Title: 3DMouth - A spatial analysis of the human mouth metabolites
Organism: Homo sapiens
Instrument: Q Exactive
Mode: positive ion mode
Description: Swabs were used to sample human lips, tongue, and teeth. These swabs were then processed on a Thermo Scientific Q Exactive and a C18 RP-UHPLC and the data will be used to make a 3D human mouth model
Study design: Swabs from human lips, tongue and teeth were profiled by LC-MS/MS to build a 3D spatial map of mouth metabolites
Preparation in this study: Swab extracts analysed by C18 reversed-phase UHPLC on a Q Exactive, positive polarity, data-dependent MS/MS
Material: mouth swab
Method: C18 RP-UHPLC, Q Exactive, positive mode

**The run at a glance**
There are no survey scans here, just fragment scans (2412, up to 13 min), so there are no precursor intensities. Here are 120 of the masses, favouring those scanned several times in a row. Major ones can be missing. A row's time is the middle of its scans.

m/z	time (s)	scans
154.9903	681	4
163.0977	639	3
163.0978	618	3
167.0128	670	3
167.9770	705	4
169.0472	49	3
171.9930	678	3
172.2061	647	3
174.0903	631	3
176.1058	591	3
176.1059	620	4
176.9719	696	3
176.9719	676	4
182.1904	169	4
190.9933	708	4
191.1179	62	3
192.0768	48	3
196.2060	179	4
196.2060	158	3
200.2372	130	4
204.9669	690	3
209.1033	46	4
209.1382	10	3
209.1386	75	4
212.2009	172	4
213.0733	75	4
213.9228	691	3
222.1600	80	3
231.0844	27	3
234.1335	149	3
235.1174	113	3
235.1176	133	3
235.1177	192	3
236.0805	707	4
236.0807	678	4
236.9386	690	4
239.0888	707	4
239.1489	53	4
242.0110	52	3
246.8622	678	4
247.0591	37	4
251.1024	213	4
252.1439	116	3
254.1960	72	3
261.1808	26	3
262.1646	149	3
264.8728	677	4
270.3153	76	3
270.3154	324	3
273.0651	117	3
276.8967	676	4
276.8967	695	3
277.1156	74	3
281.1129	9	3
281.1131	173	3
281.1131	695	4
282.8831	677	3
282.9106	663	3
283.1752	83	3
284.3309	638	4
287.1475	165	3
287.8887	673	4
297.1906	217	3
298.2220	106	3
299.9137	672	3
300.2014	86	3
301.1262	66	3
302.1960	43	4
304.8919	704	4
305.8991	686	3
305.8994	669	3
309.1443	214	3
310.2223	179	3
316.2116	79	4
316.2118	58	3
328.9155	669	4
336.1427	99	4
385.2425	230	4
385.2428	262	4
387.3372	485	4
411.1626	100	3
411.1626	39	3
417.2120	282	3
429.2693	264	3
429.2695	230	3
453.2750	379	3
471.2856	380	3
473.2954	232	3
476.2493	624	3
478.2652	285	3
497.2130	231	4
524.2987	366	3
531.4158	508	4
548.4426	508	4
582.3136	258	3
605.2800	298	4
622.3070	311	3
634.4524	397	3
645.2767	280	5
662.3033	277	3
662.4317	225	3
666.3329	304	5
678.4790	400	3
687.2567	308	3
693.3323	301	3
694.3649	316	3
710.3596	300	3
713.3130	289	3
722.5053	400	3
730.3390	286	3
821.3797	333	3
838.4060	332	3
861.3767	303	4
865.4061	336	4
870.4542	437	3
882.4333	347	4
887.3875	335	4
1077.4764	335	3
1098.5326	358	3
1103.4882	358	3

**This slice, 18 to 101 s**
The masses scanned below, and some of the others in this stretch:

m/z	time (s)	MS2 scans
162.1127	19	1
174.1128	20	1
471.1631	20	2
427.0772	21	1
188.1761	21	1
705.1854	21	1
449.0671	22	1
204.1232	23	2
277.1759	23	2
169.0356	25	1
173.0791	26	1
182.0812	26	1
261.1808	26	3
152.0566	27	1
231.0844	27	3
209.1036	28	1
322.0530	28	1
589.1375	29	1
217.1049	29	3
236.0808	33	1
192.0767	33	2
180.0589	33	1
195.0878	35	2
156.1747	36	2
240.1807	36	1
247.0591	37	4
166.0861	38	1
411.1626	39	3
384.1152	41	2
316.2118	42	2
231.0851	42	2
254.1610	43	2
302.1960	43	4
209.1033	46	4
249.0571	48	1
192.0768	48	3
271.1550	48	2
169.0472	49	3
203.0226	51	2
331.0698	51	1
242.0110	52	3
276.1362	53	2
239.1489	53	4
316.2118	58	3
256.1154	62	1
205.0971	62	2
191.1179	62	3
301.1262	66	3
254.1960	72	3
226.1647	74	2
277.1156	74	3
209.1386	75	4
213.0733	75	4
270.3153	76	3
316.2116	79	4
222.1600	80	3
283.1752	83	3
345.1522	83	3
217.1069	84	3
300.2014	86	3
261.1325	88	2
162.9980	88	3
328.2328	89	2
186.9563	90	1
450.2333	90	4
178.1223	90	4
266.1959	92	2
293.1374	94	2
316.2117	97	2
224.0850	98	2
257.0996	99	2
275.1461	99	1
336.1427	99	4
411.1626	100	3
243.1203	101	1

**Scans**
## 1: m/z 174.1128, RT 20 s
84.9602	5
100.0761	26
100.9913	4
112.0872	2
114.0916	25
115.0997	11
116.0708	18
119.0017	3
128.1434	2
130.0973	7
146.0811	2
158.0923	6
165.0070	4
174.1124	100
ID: Losses from the precursor: C2H4O2 to 114.0916. Fragments: 146.0811 C6H12NO3+, 116.0708 C5H10NO2+, 114.0916 C6H12NO+, 100.0761 C5H10NO+. Likely formula C8H15NO3 ([M+H]+, ion C8H16NO3+). Confidence 0.73.
Chance of each structure for C8H15NO3 [M+H]+: CC(=O)CC(C)NC(C)C(=O)O (0.13); not listed (0.87)

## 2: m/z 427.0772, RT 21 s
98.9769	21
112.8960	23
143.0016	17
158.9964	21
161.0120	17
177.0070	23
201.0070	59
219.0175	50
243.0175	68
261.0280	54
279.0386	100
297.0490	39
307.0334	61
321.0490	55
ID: Candidate ion formulas, none certain: C11H25O13P2+ 0.09. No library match.

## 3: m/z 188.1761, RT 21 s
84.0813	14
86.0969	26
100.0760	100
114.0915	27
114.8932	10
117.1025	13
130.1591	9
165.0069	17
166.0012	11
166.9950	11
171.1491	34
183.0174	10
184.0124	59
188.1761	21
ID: Losses from the precursor: NH3 to 171.1491. Fragment formulas: 171.1491 C9H19N2O+, 114.0915 C6H12NO+, 100.0760 C5H10NO+. [M+H]+ of C9H21N3O; a weak lead is N1-Acetylspermidine, CC(=O)NCCCNCCCCN or something close to it. Confidence 0.51. Likely class: Carboximidic acids and derivatives.
Chance of each structure for C9H21N3O [M+H]+: N1-Acetylspermidine, CC(=O)NCCCNCCCCN (0.18); not listed (0.82)

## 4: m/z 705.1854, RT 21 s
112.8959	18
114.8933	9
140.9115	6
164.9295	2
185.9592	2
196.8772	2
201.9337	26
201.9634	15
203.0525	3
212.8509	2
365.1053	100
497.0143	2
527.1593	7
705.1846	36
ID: Formula: undetermined. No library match.

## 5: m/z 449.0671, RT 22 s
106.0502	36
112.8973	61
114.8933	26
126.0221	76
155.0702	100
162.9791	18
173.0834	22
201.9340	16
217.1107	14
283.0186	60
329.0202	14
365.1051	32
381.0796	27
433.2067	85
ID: Low-mass fragments fit 106.0502 C3H8NO3+. Formula: undetermined. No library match.

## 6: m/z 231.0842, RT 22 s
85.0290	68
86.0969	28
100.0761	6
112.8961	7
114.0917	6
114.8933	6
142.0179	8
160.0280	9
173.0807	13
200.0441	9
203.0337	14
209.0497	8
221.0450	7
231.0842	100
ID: Formula: undetermined. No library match.

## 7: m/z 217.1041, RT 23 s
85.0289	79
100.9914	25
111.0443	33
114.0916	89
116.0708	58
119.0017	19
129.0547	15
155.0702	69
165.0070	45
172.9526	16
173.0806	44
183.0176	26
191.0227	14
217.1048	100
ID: Best ion formula, uncertain: C9H14N4NaO+. This scan alone may not settle the call.

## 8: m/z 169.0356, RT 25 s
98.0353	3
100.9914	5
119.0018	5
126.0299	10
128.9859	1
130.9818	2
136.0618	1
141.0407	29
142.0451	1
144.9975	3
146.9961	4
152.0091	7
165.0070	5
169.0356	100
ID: Losses from the precursor: NH3 to 152.0091, CO to 141.0407, HNCO to 126.0299. [M+H]+ of C5H4N4O3; a weak lead is Uric acid, O=c1[nH]c(=O)c2[nH]c(O)nc2[nH]1 or something close to it. This scan alone may not settle the call. Confidence 0.51.

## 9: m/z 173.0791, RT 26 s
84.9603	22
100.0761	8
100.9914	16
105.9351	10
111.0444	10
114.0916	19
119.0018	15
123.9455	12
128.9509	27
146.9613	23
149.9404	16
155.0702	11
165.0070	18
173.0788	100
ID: Best ion formula, uncertain: C7H10N4Na+. May be an in-source fragment. Some main peaks are unassigned, so the spectrum may be mixed.

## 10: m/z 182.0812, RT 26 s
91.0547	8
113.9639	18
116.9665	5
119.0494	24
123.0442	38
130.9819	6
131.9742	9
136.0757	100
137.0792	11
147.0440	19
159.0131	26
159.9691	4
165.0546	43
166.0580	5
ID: Losses from the precursor: NH3 to 165.0546, H2O + NH3 to 147.0440, CH2O2 to 136.0757. Fragments: 165.0546 C9H9O3+, 147.0440 C9H7O2+, 136.0757 C8H10NO+, 123.0442 C7H7O2+, 119.0494 C8H7O+, 91.0547 C7H7+. [M+H]+ of C9H11NO3, probably Tyrosine, NC(Cc1ccc(O)cc1)C(=O)O. Confidence 0.86. Likely class: Carboxylic acids and derivatives.
Chance of each structure for C9H11NO3 [M+H]+: Tyrosine, NC(Cc1ccc(O)cc1)C(=O)O (0.86); not listed (0.14)

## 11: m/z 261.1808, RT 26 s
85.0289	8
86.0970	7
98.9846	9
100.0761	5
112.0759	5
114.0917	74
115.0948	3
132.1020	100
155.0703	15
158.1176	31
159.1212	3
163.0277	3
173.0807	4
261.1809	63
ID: Assigned ions: 158.1176 C8H16NO2+, 132.1020 C6H14NO2+, 114.0917 C6H12NO+, 100.0761 C5H10NO+, 86.0970 C5H12N+, 85.0289 C4H5O2+. Best ion formula, uncertain: C12H25N2O4+. Confidence 0.82.

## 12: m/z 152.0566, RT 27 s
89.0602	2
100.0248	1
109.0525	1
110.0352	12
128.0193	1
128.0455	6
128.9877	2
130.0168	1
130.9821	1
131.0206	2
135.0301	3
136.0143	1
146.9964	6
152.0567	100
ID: Losses from the precursor: NH3 to 135.0301. The ion is C5H6N5O+. This scan alone may not settle the call.

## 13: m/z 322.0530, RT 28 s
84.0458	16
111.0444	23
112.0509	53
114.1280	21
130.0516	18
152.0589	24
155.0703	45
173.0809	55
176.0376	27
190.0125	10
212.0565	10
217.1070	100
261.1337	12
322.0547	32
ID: Assigned ions: 112.0509 C4H6N3O+, 111.0444 C6H7O2+, 84.0458 C4H6NO+. Best ion formula, uncertain: C10H13KN5O5+.

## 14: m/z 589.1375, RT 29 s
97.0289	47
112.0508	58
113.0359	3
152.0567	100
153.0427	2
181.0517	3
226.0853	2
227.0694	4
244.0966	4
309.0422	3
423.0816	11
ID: [M+H]+ of C19H25N8O12P; a weak lead is Nc1ccn(C2OC(COP(=O)(O)OC3C(CO)OC(n4cnc5c(=O)[nH]c(N)nc54)C3O)C(O)C2O)c(=O)n1 or something close to it. This scan alone may not settle the call. Confidence 0.52.
Chance of each structure for C19H25N8O12P [M+H]+: Nc1ccn(C2OC(COP(=O)(O)OC3C(CO)OC(n4cnc5c(=O)[nH]c(N)nc54)C3O)C(O)C2O)c(=O)n1 (0.15); Nc1ccn(C2OC(CO)C(OP(=O)(O)OCC3OC(n4cnc5c(=O)[nH]c(N)nc54)C(O)C3O)C2O)c(=O)n1 (0.05); N=c1ccn(C2OC(CO)C(O)C2OP(=O)(O)OCC2OC(n3cnc4c(O)nc(=N)[nH]c43)C(O)C2O)c(O)n1 (0.03); not listed (0.77)

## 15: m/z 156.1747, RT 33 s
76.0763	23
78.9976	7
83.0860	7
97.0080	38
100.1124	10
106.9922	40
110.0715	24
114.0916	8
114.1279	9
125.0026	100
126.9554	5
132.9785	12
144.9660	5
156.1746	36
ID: The ion is C10H22N+. Some main peaks are unassigned, so the spectrum may be mixed.

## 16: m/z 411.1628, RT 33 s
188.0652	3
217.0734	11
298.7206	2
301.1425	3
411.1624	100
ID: The ion is C18H28NaO9+. This ion alone may not settle the call.

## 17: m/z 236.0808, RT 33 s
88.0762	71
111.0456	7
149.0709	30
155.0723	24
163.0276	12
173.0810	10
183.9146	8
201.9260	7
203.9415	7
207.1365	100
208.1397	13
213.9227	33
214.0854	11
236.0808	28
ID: Low-mass fragments fit 111.0456 C6H7O2+, 88.0762 C4H10NO+. Formula: undetermined. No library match.

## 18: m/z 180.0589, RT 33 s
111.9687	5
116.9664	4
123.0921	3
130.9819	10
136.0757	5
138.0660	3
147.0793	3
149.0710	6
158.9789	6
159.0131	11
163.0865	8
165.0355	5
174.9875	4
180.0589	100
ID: Formula: undetermined. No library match.

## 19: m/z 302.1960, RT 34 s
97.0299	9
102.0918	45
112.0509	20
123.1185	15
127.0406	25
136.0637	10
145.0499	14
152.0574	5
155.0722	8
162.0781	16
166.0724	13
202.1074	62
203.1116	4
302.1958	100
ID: Likely formula C15H27NO5 ([M+H]+, ion C15H28NO5+). This scan alone may not settle the call. Confidence 0.73.
Chance of each structure for C15H27NO5 [M+H]+: CC1(C)CC(O)CC(C)(C)N1CCOC(=O)CCC(=O)O (0.38); not listed (0.62)

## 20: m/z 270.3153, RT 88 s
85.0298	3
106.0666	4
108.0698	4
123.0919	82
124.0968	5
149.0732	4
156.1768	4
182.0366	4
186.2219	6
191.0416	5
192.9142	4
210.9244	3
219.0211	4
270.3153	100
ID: Best ion formula, uncertain: C18H40N+. This scan alone may not settle the call.

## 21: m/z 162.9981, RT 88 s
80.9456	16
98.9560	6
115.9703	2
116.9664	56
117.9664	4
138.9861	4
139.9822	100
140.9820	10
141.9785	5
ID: Likely inorganic or metal-containing ion. Confidence 0.80.

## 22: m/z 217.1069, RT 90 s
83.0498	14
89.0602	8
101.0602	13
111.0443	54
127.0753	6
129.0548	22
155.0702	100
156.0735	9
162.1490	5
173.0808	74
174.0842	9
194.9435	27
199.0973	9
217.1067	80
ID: Assigned product ions: 129.0548 C6H9O3+, 111.0443 C6H7O2+, 83.0498 C5H7O+. [M+H]+ of C10H16O5; best candidate, uncertain: Lactone G (AA-DEG), O=C1CCCCC(=O)OCCOCCO1. Confidence 0.62.
Chance of each structure for C10H16O5 [M+H]+: Lactone G (AA-DEG), O=C1CCCCC(=O)OCCOCCO1 (0.62); not listed (0.38)

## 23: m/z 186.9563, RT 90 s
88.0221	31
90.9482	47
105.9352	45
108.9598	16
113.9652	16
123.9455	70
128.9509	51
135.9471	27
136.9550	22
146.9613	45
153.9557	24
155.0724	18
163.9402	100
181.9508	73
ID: Likely inorganic or metal-containing ion. Confidence 0.80.

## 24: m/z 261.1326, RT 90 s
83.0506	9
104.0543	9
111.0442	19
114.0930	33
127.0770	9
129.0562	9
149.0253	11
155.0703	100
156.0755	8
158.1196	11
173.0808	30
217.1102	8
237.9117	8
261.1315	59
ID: Probably not a sample metabolite as such: magnesium adduct ion, MgC12H19N3O2+. Confidence 0.65.

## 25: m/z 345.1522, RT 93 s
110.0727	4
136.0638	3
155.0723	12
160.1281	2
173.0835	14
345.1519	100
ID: Best ion formula, uncertain: C14H26NaO8+. This ion alone may not settle the call.

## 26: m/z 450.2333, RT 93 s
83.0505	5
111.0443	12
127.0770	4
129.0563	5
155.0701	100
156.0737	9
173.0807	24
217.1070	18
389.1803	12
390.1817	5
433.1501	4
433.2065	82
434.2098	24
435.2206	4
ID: Losses from the precursor: NH3 to 433.2065. Fragments: 433.2065 C20H33O10+, 389.1803 C18H29O9+, 111.0443 C6H7O2+, 83.0505 C5H7O+. [M+NH4]+ of C20H32O10, probably 1,4,7,14,17,20-hexaoxacyclohexacosane-8,13,21,26-tetrone, O=C1CCCCC(=O)OCCOCCOC(=O)CCCCC(=O)OCCOCCO1. Confidence 0.74. Likely class: Carboxylic acids and derivatives.
Chance of each structure for C20H32O10 [M+NH4]+: 1,4,7,14,17,20-hexaoxacyclohexacosane-8,13,21,26-tetrone, O=C1CCCCC(=O)OCCOCCOC(=O)CCCCC(=O)OCCOCCO1 (0.74); not listed (0.26)

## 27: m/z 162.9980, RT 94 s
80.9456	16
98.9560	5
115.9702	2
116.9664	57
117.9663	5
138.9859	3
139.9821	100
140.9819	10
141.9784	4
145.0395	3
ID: Likely inorganic or metal-containing ion. Confidence 0.80.

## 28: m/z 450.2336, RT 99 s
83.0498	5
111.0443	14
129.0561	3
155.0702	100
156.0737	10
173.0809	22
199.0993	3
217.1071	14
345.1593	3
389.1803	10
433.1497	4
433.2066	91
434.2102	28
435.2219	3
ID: Losses from the precursor: NH3 to 433.2066. Peaks explained: 433.2066 C20H33O10+, 389.1803 C18H29O9+, 111.0443 C6H7O2+, 83.0498 C5H7O+. [M+NH4]+ of C20H32O10, probably 1,4,7,14,17,20-hexaoxacyclohexacosane-8,13,21,26-tetrone, O=C1CCCCC(=O)OCCOCCOC(=O)CCCCC(=O)OCCOCCO1. Confidence 0.74. Likely class: Carboxylic acids and derivatives.
Chance of each structure for C20H32O10 [M+NH4]+: 1,4,7,14,17,20-hexaoxacyclohexacosane-8,13,21,26-tetrone, O=C1CCCCC(=O)OCCOCCOC(=O)CCCCC(=O)OCCOCCO1 (0.74); not listed (0.26)

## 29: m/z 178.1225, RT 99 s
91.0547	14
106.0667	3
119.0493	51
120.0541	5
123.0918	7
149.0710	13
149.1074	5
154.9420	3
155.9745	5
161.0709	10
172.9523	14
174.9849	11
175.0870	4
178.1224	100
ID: Losses from the precursor: C3H9N to 119.0493. Fragment formulas: 119.0493 C8H7O+, 91.0547 C7H7+. The ion is C11H16NO+.

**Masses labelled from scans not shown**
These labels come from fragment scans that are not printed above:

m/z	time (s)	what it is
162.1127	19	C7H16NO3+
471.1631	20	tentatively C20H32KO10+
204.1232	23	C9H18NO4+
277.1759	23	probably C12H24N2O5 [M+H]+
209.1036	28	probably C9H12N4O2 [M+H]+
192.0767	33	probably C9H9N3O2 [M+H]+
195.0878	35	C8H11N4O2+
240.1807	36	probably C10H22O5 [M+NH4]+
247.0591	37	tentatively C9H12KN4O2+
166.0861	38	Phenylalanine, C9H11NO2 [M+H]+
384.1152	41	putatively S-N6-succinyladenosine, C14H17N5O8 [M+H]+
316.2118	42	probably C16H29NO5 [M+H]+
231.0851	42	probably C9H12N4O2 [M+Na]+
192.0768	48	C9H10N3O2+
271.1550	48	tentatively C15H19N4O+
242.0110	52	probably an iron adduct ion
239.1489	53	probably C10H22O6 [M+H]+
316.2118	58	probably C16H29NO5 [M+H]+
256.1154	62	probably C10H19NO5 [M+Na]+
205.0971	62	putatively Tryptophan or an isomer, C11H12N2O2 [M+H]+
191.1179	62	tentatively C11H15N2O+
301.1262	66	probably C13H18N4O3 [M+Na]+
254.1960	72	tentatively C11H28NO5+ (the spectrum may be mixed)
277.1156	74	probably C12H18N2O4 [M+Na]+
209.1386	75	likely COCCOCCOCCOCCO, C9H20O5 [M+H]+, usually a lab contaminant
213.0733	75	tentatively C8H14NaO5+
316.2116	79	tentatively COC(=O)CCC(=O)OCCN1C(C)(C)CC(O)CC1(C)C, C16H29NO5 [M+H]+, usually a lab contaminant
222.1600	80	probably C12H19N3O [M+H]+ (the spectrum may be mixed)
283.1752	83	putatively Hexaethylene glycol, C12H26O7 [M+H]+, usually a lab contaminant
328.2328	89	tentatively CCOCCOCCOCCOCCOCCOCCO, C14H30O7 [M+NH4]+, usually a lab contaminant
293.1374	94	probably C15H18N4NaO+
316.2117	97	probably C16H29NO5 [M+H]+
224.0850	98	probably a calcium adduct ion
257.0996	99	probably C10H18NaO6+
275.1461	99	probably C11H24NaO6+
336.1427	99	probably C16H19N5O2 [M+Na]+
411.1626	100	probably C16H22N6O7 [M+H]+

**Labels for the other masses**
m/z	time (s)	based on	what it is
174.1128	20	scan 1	probably C8H15NO3 [M+H]+
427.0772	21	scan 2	unknown
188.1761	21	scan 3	tentatively N1-Acetylspermidine or an isomer, C9H21N3O [M+H]+
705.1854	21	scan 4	unknown
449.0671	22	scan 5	unknown
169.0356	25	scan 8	tentatively Uric acid or an isomer, C5H4N4O3 [M+H]+
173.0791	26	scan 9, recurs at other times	tentatively C7H10N4Na+ (the spectrum may be mixed) (perhaps background, or a peak's tail)
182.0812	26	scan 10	likely Tyrosine, C9H11NO3 [M+H]+
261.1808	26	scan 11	tentatively C12H25N2O4+
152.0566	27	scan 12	probably C5H6N5O+
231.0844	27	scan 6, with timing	probably [M+Na]+ of the molecule that gives 209.1036 (C9H12N4O2)
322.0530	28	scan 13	tentatively C10H13KN5O5+
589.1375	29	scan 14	tentatively Nc1ccn(C2OC(COP(=O)(O)OC3C(CO)OC(n4cnc5c(=O)[nH]c(N)nc54)C3O)C(O)C2O)c(=O)n1 or an isomer, C19H25N8O12P [M+H]+
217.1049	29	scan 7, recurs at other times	tentatively C9H14N4NaO+ (perhaps background, or a peak's tail)
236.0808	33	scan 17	unknown
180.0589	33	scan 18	unknown
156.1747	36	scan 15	probably C10H22N+ (the spectrum may be mixed)
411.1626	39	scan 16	probably C18H28NaO9+
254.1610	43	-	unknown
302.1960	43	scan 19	probably C15H27NO5 [M+H]+
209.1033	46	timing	probably [M+H]+ of the molecule that gives 231.0851 (C9H12N4O2)
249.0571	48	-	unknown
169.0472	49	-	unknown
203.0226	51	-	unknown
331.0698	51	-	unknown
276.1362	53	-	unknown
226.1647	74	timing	probably [M+NH4]+ of the molecule that gives 209.1386 (likely COCCOCCOCCOCCO), usually a lab contaminant
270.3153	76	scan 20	tentatively C18H40N+
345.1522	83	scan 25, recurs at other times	tentatively C14H26NaO8+ (perhaps background, or a peak's tail)
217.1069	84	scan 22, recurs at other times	tentatively Lactone G (AA-DEG), C10H16O5 [M+H]+, usually a lab contaminant (perhaps background, or a peak's tail)
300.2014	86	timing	probably [M+NH4]+ of the molecule that gives 283.1752 (putatively Hexaethylene glycol), usually a lab contaminant
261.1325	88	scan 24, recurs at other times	probably a magnesium adduct ion (perhaps background, or a peak's tail)
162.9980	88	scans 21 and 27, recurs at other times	probably an inorganic or metal-containing ion (perhaps background, or a peak's tail)
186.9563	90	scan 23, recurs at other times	probably an inorganic or metal-containing ion (perhaps background, or a peak's tail)
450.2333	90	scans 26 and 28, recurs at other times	likely 1,4,7,14,17,20-hexaoxacyclohexacosane-8,13,21,26-tetrone, C20H32O10 [M+NH4]+, usually a lab contaminant (perhaps background, or a peak's tail)
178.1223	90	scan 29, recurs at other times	probably C11H16NO+ (perhaps background, or a peak's tail)
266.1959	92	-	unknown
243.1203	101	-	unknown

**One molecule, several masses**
- At 28 s, 2 masses probably come from one molecule, C9H12N4O2: 209.1036 [M+H]+ and 231.0844 [M+Na]+.
- At 42 s, 2 masses probably come from one molecule, C9H12N4O2: 231.0851 [M+Na]+ and 209.1033 [M+H]+.
- At 75 s, 2 masses probably come from one molecule, likely COCCOCCOCCOCCO (C9H20O5), usually a lab contaminant: 209.1386 [M+H]+ and 226.1647 [M+NH4]+.
- At 83 s, 2 masses probably come from one molecule, putatively Hexaethylene glycol (C12H26O7), usually a lab contaminant: 283.1752 [M+H]+ and 300.2014 [M+NH4]+.